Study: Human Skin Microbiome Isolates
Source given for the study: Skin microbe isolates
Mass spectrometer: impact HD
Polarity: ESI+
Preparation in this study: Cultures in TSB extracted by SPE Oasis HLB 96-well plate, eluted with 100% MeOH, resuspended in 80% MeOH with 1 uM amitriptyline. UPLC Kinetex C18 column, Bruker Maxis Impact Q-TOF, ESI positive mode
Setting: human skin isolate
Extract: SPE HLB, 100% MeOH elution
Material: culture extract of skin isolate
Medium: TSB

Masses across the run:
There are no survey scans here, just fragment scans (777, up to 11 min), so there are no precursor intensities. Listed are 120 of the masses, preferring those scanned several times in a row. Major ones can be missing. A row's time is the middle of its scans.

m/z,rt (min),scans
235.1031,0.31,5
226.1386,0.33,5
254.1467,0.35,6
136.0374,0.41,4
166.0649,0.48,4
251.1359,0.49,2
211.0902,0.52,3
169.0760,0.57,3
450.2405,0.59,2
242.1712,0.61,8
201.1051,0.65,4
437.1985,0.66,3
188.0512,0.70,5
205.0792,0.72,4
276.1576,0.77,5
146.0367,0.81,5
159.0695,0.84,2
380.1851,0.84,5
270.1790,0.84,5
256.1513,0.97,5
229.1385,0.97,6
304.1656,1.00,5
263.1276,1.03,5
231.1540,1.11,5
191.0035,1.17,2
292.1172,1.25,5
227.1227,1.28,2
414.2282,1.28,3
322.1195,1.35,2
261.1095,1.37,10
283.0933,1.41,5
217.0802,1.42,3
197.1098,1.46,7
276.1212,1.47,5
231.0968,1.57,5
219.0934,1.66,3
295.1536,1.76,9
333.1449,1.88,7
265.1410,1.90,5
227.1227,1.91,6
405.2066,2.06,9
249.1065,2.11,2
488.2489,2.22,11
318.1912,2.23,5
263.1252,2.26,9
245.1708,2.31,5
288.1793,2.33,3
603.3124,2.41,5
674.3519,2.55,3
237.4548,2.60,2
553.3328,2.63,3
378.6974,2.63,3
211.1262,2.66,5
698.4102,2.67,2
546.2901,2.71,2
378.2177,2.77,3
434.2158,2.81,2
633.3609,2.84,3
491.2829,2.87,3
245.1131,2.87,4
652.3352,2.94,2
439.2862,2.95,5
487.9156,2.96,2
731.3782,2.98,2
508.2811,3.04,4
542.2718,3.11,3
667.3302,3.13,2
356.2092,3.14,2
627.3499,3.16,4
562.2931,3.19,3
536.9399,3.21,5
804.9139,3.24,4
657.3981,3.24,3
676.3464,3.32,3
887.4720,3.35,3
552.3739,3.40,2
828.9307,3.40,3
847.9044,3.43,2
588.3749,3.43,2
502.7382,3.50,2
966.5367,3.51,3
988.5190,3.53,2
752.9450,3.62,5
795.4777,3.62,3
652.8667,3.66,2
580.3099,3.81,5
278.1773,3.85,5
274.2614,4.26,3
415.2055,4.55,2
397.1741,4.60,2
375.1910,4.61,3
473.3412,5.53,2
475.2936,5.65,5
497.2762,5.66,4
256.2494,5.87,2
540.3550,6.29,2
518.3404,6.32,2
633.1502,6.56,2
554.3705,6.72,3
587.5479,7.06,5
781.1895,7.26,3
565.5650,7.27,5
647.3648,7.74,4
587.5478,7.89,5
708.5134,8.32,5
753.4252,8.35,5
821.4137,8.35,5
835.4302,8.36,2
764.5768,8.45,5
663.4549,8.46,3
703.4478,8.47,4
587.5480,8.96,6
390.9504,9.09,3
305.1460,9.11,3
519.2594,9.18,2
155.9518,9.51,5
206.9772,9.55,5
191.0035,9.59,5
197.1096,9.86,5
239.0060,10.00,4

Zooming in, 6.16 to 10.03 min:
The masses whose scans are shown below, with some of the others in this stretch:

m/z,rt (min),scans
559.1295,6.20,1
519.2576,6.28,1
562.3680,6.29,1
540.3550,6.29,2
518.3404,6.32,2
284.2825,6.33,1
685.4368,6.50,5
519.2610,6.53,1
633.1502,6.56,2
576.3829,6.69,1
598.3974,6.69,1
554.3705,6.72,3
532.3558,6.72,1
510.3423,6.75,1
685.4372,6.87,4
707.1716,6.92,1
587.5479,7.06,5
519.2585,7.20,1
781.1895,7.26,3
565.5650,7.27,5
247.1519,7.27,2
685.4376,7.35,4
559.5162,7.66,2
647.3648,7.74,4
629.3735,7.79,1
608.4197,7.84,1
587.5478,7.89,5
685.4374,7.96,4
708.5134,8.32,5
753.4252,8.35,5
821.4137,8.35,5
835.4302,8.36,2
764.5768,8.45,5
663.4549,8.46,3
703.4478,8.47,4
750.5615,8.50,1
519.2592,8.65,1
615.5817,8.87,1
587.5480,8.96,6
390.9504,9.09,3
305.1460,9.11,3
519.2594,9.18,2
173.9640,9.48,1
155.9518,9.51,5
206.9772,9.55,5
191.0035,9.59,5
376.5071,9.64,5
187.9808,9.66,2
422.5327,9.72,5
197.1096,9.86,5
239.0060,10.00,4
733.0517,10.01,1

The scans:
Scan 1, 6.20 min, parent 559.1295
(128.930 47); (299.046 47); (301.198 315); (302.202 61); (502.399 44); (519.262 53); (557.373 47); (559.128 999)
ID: Tentative composition C26H25ClN6NaO3S+. This scan alone may not settle the call.

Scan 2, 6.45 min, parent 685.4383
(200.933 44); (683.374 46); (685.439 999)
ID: Ion formula C42H63NaO4P+; adduct and structure open. Another ion of the same compound would help confirm this.

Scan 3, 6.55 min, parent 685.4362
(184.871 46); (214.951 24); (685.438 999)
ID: Tentative composition C42H63NaO4P+. This scan alone may not settle the call.

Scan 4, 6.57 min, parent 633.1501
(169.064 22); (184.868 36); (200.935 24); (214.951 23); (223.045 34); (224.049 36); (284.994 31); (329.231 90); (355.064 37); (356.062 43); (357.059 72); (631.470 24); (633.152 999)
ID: No confident match or formula.

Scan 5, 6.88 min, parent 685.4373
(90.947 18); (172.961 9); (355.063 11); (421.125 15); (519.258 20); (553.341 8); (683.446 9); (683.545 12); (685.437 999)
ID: Ion formula C42H63NaO4P+; adduct and structure open. Another ion of the same compound would help confirm this.

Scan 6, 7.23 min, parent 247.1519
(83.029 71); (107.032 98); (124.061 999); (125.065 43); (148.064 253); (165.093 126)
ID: Not annotated.

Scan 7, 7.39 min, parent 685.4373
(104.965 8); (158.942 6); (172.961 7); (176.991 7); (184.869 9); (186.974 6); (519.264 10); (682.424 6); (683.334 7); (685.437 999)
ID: Ion formula C42H63NaO4P+; adduct and structure open. Another ion of the same compound would help confirm this.

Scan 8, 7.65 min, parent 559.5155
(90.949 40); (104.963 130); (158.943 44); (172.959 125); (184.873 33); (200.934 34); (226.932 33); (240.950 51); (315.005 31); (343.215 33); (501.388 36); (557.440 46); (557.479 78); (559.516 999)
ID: Reads as inorganic or metal-containing ion.

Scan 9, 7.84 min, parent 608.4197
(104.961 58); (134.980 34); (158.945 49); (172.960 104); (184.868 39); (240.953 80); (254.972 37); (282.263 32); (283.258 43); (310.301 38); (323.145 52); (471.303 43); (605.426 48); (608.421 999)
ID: Tentative composition C31H64NO6P2+. This scan alone may not settle the call.

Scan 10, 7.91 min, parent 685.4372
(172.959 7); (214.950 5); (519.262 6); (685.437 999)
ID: Ion formula C42H63NaO4P+; adduct and structure open. Another ion of the same compound would help confirm this.

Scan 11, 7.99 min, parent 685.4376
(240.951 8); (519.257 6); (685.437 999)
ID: Ion formula C42H63NaO4P+; adduct and structure open. Another ion of the same compound would help confirm this.

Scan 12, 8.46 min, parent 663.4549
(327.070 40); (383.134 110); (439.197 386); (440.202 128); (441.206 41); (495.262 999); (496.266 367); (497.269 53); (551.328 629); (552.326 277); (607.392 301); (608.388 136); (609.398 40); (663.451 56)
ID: Ion formula C42H64O4P+; adduct and structure open. This scan alone may not settle the call.

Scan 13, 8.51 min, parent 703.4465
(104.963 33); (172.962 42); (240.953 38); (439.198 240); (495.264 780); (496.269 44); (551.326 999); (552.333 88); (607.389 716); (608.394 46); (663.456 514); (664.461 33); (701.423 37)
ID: Tentative composition C42H65NaO5P+.
Peak formulas, by exact mass: 495.264 C28H41NaO4P+; 551.326 C32H49NaO4P+

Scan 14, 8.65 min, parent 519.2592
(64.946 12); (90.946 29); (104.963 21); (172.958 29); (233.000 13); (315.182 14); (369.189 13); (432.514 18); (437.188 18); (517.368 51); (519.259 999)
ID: Ion formula C27H34F3N4O3+; adduct and structure open. This scan alone may not settle the call.

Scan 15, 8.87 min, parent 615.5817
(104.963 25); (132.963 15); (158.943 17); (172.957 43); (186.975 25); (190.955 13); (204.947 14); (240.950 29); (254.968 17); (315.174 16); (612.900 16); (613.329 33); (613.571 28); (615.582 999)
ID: Reads as inorganic or metal-containing ion. This scan alone may not settle the call.

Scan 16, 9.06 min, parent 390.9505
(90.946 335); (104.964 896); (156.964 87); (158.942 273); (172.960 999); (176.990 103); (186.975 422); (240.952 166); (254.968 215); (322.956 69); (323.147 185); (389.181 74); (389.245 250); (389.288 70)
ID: Reads as inorganic or metal-containing ion.

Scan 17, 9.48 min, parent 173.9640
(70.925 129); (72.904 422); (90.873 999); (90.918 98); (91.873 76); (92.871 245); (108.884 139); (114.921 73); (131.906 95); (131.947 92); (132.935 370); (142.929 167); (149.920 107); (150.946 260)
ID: Reads as inorganic or metal-containing ion.

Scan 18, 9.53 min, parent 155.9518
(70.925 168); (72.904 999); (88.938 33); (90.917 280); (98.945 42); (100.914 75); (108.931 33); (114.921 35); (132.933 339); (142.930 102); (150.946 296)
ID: Reads as inorganic or metal-containing ion.

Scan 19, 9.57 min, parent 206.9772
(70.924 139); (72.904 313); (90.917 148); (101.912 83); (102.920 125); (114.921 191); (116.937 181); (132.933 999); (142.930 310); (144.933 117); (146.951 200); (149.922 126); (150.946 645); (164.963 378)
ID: Reads as inorganic or metal-containing ion.

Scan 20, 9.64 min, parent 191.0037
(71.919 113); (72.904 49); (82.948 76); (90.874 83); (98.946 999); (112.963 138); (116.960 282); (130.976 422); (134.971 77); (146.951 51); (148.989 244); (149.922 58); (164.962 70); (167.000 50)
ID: Reads as inorganic or metal-containing ion.

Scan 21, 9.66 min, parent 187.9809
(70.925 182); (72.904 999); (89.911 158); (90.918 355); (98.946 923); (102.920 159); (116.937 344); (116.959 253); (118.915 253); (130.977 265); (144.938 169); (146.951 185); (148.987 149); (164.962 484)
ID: Reads as inorganic or metal-containing ion.

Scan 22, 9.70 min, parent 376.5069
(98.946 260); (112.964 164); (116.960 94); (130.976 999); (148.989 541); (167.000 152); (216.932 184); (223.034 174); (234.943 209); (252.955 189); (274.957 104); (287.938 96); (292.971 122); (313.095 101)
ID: Reads as inorganic or metal-containing ion.

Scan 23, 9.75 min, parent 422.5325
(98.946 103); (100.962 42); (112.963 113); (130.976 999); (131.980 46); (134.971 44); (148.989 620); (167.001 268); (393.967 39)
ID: Reads as inorganic or metal-containing ion.

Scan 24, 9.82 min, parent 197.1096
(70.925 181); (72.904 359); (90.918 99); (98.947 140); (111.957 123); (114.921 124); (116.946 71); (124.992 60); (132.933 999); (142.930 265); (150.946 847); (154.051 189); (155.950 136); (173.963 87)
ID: Reads as inorganic or metal-containing ion. This scan alone may not settle the call.

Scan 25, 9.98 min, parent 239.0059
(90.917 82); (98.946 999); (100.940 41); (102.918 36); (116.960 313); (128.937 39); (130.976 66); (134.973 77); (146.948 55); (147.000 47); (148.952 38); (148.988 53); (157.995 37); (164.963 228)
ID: Reads as inorganic or metal-containing ion.

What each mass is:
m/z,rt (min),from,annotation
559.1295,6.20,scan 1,tentatively C26H25ClN6NaO3S+
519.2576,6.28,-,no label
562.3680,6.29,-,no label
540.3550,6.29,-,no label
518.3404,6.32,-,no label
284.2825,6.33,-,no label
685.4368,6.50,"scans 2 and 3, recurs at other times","probably C42H63NaO4P+ (perhaps background, or a peak's tail)"
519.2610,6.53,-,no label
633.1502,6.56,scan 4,no label
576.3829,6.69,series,"probably an ethoxylated polymer, one of a series with steps of C2H4O"
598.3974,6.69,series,"probably an ethoxylated polymer, one of a series with steps of C2H4O"
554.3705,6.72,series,"probably an ethoxylated polymer, one of a series with steps of C2H4O"
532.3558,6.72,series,"probably an ethoxylated polymer, one of a series with steps of C2H4O"
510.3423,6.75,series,"probably an ethoxylated polymer, one of a series with steps of C2H4O"
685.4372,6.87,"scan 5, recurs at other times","probably C42H63NaO4P+ (perhaps background, or a peak's tail)"
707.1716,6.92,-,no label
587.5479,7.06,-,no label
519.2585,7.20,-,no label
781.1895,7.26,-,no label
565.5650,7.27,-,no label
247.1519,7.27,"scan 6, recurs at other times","no label (perhaps background, or a peak's tail)"
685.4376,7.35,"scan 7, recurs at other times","probably C42H63NaO4P+ (perhaps background, or a peak's tail)"
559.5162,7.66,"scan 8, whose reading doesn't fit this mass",no label
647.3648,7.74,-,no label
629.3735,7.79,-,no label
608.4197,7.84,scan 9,tentatively C31H64NO6P2+
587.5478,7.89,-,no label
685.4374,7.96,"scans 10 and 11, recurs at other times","probably C42H63NaO4P+ (perhaps background, or a peak's tail)"
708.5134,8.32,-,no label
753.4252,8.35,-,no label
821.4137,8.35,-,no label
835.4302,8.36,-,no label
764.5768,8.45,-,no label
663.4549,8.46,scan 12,probably C42H64O4P+
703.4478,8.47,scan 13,tentatively C42H65NaO5P+
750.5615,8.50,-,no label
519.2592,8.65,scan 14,probably C27H34F3N4O3+
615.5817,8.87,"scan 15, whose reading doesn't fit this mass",no label
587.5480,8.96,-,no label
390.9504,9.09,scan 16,probably an inorganic or metal-containing ion
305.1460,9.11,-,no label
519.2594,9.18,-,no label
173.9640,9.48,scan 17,probably an inorganic or metal-containing ion
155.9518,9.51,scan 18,probably an inorganic or metal-containing ion
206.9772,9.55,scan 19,probably an inorganic or metal-containing ion
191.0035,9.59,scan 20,probably an inorganic or metal-containing ion
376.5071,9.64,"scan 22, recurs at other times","probably an inorganic or metal-containing ion (perhaps background, or a peak's tail)"
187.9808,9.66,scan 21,probably an inorganic or metal-containing ion
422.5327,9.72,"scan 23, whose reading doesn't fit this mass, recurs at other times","no label (perhaps background, or a peak's tail)"
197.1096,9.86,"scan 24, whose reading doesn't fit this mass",no label
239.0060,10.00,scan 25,probably an inorganic or metal-containing ion
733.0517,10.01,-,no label